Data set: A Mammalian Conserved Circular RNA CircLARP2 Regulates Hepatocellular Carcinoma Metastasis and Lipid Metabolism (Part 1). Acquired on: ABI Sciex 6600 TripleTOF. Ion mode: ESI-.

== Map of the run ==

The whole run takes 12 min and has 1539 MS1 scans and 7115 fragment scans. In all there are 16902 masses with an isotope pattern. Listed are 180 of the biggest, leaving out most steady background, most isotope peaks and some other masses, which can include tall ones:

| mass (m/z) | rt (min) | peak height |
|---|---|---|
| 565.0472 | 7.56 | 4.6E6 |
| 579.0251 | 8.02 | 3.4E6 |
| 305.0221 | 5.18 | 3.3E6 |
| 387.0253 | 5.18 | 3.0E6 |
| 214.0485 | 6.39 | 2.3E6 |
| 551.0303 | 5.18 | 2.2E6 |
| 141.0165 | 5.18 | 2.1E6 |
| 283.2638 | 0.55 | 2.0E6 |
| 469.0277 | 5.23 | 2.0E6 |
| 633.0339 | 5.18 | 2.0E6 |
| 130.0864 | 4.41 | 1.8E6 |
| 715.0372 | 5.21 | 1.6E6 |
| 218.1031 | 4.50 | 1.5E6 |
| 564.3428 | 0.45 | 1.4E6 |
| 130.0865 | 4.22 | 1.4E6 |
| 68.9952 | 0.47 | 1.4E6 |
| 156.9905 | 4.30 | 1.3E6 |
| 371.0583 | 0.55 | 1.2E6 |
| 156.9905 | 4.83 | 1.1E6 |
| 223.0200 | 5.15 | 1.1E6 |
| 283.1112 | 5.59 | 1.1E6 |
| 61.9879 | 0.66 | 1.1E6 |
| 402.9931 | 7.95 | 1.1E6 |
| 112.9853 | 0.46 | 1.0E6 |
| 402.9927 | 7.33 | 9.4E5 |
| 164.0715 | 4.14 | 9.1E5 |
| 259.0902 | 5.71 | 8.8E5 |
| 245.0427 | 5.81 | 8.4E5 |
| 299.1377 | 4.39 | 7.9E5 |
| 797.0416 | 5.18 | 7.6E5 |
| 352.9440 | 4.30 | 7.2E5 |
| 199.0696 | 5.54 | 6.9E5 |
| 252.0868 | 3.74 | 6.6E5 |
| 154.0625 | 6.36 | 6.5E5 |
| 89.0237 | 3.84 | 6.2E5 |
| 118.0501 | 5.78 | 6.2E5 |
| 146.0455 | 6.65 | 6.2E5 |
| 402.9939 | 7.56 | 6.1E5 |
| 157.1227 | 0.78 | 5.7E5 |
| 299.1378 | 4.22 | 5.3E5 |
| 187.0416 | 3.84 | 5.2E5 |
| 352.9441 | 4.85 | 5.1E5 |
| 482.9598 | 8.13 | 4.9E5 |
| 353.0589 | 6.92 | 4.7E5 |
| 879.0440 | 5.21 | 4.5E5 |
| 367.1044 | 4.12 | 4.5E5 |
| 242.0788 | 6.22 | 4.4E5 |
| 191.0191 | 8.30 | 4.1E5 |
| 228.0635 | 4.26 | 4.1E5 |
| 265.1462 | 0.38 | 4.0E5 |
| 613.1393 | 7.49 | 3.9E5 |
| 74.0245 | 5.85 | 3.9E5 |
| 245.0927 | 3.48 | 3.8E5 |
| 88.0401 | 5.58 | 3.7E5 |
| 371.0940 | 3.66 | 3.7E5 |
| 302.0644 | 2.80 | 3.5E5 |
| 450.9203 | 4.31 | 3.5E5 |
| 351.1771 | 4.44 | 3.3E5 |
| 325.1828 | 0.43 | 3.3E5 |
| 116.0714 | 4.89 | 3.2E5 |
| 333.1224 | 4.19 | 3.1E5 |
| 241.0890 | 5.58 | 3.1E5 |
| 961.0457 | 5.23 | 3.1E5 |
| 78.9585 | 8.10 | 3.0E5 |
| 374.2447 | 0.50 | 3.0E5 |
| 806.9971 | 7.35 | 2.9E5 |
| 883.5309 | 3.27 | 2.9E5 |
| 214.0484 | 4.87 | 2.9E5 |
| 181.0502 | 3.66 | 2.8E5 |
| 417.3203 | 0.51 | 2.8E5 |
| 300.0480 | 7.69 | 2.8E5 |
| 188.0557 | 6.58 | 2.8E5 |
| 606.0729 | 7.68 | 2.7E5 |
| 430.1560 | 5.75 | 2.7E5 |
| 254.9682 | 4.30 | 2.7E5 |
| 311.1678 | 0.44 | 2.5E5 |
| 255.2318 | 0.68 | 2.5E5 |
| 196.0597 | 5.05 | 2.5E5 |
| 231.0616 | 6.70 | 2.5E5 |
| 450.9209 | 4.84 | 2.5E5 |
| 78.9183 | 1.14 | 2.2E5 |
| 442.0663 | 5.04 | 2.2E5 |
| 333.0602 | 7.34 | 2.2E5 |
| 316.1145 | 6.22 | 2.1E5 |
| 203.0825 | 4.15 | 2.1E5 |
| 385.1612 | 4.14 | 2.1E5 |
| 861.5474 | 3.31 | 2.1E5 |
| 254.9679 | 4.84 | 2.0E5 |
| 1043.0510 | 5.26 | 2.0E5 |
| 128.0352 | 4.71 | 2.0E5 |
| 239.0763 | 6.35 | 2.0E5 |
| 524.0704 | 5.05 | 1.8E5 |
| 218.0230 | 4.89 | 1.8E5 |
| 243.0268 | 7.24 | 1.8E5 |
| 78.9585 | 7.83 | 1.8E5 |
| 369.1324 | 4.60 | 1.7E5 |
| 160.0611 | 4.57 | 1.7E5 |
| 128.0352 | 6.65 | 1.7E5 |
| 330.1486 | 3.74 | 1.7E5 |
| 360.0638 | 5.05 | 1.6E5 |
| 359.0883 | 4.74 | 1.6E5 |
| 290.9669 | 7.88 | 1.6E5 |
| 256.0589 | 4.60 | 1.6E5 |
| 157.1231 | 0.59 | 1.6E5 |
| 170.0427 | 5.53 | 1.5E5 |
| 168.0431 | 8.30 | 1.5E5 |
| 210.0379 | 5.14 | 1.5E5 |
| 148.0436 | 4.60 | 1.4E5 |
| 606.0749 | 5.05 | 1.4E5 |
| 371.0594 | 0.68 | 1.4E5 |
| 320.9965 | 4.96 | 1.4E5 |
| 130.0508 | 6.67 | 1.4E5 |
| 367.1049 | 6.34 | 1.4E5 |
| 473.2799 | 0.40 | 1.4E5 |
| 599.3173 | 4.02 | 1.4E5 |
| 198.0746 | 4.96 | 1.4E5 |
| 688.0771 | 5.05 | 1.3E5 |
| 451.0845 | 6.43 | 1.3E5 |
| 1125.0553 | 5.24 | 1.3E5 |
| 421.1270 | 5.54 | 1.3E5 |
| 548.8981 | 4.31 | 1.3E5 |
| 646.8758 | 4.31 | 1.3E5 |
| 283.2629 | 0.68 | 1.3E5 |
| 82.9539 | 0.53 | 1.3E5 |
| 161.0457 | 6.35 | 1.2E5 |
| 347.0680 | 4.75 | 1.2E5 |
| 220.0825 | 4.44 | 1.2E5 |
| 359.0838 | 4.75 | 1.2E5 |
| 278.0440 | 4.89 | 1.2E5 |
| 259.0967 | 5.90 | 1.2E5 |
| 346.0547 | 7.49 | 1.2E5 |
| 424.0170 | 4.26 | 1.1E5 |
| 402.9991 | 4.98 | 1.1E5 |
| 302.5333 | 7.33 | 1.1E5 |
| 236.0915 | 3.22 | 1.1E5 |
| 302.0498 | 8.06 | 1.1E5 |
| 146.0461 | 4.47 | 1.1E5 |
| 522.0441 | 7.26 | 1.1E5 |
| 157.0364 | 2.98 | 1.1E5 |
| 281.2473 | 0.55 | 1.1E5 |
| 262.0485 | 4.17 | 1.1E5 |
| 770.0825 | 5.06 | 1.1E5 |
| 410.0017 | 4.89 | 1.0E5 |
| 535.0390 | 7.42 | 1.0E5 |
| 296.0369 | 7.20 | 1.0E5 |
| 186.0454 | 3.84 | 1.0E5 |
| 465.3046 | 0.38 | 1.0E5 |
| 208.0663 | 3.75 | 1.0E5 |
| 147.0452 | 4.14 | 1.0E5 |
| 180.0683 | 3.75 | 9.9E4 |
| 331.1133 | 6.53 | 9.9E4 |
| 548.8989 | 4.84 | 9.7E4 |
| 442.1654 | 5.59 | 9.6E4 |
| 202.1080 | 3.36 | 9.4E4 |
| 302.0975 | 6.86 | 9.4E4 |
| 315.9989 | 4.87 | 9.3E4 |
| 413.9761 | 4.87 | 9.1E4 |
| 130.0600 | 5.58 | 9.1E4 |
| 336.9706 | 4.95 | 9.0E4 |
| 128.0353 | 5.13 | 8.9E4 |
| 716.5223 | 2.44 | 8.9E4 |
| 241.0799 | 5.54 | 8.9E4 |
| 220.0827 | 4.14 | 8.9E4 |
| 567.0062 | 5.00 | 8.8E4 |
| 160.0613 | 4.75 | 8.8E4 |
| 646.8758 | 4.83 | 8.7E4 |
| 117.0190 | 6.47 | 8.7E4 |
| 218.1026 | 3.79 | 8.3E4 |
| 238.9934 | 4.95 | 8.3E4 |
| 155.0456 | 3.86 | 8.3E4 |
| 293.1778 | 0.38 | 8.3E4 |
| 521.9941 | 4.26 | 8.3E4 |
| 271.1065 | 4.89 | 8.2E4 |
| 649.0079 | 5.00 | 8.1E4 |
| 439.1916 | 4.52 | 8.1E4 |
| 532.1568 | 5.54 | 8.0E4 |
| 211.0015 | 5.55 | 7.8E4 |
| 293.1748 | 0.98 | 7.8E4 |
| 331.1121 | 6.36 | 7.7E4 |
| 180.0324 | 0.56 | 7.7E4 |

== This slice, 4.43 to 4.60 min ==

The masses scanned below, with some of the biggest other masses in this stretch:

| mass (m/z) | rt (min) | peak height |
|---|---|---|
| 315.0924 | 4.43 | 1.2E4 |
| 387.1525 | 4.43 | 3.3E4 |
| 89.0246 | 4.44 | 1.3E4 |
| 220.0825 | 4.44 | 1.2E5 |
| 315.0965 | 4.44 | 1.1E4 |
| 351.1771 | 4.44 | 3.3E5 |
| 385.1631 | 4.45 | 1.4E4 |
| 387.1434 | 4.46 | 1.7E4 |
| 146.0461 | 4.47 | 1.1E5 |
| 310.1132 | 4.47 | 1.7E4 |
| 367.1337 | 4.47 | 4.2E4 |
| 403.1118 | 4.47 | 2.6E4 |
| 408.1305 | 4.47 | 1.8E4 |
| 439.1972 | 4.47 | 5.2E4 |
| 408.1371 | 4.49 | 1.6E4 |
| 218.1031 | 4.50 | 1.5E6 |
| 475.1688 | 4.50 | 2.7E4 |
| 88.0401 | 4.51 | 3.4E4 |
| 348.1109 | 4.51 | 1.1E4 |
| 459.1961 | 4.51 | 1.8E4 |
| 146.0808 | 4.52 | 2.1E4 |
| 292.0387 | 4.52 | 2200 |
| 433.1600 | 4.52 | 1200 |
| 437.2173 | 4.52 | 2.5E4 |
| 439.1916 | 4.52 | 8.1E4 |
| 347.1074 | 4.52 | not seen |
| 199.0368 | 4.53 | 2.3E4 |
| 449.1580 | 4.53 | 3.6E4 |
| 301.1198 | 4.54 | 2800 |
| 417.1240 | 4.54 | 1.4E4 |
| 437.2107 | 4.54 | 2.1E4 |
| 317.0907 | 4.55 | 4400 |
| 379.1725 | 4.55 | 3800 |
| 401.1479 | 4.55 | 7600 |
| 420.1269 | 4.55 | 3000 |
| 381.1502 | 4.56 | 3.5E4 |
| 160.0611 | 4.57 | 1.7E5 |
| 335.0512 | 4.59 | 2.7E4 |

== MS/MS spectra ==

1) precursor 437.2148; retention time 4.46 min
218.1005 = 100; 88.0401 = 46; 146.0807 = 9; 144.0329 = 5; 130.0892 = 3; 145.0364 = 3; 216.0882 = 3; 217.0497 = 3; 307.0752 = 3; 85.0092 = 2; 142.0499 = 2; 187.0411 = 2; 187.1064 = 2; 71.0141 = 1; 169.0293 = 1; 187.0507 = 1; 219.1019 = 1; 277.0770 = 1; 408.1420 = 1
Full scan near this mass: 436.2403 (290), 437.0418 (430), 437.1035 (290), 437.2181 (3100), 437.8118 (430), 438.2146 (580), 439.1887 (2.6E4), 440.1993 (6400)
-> Composition C18H33N2O10-; not identified further. Some main peaks are unassigned, so the spectrum may be mixed.

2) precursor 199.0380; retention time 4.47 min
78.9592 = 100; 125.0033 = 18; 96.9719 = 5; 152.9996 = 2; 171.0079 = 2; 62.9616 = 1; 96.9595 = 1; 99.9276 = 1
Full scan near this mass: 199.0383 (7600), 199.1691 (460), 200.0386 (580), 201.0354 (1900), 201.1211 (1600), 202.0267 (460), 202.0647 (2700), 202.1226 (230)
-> Composition C5H12O6P-; not identified further. This scan alone may not settle the call. Confidence 0.97.
Annotated peaks:
78.9592 = O3P-

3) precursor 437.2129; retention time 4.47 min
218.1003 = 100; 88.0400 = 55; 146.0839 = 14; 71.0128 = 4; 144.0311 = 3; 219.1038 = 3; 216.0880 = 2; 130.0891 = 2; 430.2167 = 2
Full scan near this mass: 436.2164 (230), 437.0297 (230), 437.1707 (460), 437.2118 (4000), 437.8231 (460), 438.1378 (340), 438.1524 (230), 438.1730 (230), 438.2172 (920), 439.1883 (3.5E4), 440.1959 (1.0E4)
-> Composition C18H33N2O10-; not identified further. Some main peaks are unassigned, so the spectrum may be mixed.

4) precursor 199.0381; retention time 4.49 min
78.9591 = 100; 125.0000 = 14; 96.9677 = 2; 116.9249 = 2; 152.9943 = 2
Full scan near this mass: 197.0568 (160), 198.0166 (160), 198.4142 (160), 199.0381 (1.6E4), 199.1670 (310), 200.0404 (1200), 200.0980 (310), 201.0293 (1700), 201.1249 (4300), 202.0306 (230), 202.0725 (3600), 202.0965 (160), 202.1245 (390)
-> Best ion formula, uncertain: C5H12O6P-. Confidence 0.87.
Annotated peaks:
78.9591 = O3P-
125.0000 = C2H6O4P-

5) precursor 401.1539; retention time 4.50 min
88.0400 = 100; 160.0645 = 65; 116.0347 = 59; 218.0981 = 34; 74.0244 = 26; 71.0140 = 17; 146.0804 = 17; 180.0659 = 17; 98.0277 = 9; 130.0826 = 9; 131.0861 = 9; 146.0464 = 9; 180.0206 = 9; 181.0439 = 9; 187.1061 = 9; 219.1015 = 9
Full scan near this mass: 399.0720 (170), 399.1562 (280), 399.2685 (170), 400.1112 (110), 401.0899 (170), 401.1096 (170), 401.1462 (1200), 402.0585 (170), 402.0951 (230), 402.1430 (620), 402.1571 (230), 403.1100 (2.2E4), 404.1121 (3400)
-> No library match. No formula scored well. Low-mass fragments fit 116.0347 C4H6NO3-, 88.0400 C3H6NO2-, 74.0244 C2H4NO2-, 71.0140 C3H3O2-. Often a marker: 74.0244 (glycinate); isomers are possible.

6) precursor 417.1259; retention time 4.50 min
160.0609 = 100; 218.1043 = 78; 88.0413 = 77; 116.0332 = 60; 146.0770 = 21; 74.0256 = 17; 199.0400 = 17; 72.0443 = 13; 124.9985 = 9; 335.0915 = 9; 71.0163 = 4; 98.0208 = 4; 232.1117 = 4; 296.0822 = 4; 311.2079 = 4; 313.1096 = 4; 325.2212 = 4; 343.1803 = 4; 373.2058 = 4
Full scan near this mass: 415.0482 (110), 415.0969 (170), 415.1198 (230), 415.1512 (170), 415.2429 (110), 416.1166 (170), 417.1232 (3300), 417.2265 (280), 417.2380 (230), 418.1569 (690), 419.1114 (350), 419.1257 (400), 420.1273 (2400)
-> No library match. No formula scored well. Low-mass fragments fit 88.0413 C3H6NO2-, 74.0256 C2H4NO2-, 72.0443 C3H6NO-. Often a marker: 74.0256 (glycinate); isomers are possible.

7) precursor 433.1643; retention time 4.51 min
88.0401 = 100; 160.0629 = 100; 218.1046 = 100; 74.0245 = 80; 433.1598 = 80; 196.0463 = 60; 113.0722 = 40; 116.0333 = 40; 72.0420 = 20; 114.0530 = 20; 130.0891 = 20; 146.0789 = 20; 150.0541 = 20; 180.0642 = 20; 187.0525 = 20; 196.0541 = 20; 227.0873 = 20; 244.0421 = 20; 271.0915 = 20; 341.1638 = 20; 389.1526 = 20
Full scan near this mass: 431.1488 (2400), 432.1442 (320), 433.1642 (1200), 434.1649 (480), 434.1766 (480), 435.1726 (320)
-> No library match. No formula scored well. Low-mass fragments fit 113.0722 C5H9N2O-, 88.0401 C3H6NO2-, 74.0245 C2H4NO2-. Often a marker: 74.0245 (glycinate); isomers are possible.

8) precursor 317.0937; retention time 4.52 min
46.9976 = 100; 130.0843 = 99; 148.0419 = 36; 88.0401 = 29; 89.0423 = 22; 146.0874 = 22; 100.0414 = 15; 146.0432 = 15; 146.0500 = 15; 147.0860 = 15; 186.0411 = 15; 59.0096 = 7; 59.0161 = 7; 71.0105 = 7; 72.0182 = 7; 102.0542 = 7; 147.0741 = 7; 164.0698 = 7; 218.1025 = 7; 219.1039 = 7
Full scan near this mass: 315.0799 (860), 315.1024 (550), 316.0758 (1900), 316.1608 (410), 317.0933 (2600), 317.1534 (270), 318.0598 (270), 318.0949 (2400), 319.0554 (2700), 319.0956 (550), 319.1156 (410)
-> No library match. No formula scored well. Low-mass fragments fit 100.0414 C4H6NO2-, 88.0401 C3H6NO2-.

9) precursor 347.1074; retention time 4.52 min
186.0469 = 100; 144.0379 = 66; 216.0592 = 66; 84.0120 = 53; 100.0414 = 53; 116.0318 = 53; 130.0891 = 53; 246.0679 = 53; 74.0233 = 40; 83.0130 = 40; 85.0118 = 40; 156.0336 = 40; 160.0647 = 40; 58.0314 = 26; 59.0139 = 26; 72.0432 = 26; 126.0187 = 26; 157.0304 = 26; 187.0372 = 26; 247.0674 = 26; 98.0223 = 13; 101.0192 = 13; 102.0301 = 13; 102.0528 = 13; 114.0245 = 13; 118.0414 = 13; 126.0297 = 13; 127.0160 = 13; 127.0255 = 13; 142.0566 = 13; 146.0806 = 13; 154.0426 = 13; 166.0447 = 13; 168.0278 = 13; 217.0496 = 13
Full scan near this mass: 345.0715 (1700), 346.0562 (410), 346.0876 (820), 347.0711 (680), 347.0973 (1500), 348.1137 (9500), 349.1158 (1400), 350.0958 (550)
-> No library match. No formula scored well. Low-mass fragments fit 100.0414 C4H6NO2-, 59.0139 C2H3O2-.

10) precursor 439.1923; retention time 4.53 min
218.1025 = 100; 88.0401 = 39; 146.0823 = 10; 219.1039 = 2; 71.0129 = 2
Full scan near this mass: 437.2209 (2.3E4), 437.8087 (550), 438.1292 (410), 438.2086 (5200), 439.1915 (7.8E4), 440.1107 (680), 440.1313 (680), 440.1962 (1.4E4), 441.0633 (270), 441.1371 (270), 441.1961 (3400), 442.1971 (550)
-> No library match. Ranked ion formulas (unconfirmed): C17H31N2O11-, score 0.62. The first would be C17H32N2O11 as [M-H]-. If C17H31N2O11-: fragments: 218.1025 C9H16NO5-, 146.0823 C6H12NO3-, 88.0401 C3H6NO2-.

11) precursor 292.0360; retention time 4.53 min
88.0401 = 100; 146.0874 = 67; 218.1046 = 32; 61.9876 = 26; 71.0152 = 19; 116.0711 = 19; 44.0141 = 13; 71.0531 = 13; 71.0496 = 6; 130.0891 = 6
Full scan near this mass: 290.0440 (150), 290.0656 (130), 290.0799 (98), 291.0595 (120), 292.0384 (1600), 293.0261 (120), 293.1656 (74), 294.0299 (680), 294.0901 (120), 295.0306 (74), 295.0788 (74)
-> Composition C8H16Cl2NO6-; not identified further. Another ion of the same compound would help confirm this. Confidence 0.95.
Annotated peaks:
44.0141 = CH2NO-
71.0152 = C3H3O2-
71.0496 = C4H7O-
88.0401 = C3H6NO2-
116.0711 = C5H10NO2-

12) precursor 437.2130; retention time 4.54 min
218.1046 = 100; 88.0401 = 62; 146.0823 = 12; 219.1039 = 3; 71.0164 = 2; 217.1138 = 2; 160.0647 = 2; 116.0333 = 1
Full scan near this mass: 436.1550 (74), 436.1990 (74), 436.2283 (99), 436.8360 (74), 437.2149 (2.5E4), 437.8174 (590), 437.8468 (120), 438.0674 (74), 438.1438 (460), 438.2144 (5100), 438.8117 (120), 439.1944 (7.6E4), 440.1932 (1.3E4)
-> Composition C18H33N2O10-; not identified further. Confidence 1.00.
Annotated peaks:
88.0401 = C3H6NO2-
146.0823 = C6H12NO3-
218.1046 = C9H16NO5-

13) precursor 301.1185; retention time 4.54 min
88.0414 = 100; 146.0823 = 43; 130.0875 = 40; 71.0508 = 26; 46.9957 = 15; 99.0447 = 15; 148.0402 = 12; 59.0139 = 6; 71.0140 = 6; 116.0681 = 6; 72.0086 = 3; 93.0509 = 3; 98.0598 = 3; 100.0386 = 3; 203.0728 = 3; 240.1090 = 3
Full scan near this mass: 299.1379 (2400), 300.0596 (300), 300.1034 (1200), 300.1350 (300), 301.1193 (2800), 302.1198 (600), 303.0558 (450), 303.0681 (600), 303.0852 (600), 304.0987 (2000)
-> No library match. Ranked ion formulas (unconfirmed): C16H17N2O4-, score 0.87. The first would be C16H18N2O4 as [M-H]-. If C16H17N2O4-: peaks explained: 148.0402 C8H6NO2-, 146.0823 C6H12NO3-, 130.0875 C6H12NO2-, 99.0447 C5H7O2-, 88.0414 C3H6NO2-, 71.0508 C4H7O-, 71.0140 C3H3O2-, 59.0139 C2H3O2-.

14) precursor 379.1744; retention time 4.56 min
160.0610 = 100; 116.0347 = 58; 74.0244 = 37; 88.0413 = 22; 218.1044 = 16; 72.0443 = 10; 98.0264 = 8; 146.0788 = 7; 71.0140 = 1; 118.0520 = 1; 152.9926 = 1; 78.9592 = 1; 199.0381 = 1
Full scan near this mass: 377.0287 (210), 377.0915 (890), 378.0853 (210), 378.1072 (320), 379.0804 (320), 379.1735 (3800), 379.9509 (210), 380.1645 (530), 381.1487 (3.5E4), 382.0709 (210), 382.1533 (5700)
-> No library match. No formula scored well. Low-mass fragments fit 116.0347 C4H6NO3-, 88.0413 C3H6NO2-, 74.0244 C2H4NO2-, 72.0443 C3H6NO-. Often a marker: 74.0244 (glycinate); isomers are possible.

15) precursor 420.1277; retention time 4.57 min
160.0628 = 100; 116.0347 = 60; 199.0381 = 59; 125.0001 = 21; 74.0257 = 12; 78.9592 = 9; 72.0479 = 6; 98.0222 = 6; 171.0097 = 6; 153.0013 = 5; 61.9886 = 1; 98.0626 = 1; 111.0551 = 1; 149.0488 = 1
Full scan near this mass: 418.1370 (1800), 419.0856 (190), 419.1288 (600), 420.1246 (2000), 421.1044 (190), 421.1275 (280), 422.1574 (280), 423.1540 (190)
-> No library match. No formula scored well. Low-mass fragments fit 116.0347 C4H6NO3-, 74.0257 C2H4NO2-.

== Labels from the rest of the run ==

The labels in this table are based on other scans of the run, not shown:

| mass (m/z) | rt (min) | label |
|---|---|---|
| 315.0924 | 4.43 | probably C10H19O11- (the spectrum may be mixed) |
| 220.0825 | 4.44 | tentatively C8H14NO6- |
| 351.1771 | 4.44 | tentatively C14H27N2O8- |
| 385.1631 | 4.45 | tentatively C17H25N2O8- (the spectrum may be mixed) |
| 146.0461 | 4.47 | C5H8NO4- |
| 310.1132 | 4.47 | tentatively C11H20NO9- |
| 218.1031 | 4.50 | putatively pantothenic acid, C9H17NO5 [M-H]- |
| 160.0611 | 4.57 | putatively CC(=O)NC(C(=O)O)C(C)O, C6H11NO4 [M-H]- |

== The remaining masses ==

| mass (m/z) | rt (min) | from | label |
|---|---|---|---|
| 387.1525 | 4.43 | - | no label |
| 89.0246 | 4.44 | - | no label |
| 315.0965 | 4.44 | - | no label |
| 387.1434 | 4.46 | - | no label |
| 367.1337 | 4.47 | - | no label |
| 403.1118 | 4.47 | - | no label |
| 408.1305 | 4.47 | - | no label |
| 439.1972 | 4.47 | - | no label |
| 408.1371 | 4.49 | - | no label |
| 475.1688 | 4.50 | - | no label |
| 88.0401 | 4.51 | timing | probably an in-source fragment of the molecule that gives 437.2173 (C18H33N2O10-) |
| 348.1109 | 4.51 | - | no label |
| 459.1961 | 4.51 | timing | probably [2M+Na-2H]- of the molecule that gives 218.1031 (putatively pantothenic acid) |
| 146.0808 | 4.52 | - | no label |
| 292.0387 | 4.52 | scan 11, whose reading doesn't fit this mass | no label |
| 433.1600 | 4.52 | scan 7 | no label |
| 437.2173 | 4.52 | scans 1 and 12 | probably C18H33N2O10- (the spectrum may be mixed) |
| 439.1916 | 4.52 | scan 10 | no label |
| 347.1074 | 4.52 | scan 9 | no label |
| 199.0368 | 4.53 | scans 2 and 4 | probably C5H12O6P- |
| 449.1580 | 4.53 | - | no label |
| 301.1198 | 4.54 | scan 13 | no label |
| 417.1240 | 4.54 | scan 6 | no label |
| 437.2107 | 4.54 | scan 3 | probably C18H33N2O10- (the spectrum may be mixed) |
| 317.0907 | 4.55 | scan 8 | no label |
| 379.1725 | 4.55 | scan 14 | no label |
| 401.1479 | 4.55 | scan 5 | no label |
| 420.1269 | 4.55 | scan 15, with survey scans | probably an isotope peak of 417.1240 |
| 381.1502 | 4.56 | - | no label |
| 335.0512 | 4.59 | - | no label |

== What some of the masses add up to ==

- At 4.50 min, 2 masses probably come from one molecule, putatively pantothenic acid (C9H17NO5): 218.1031 [M-H]- and 459.1961 [2M+Na-2H]-.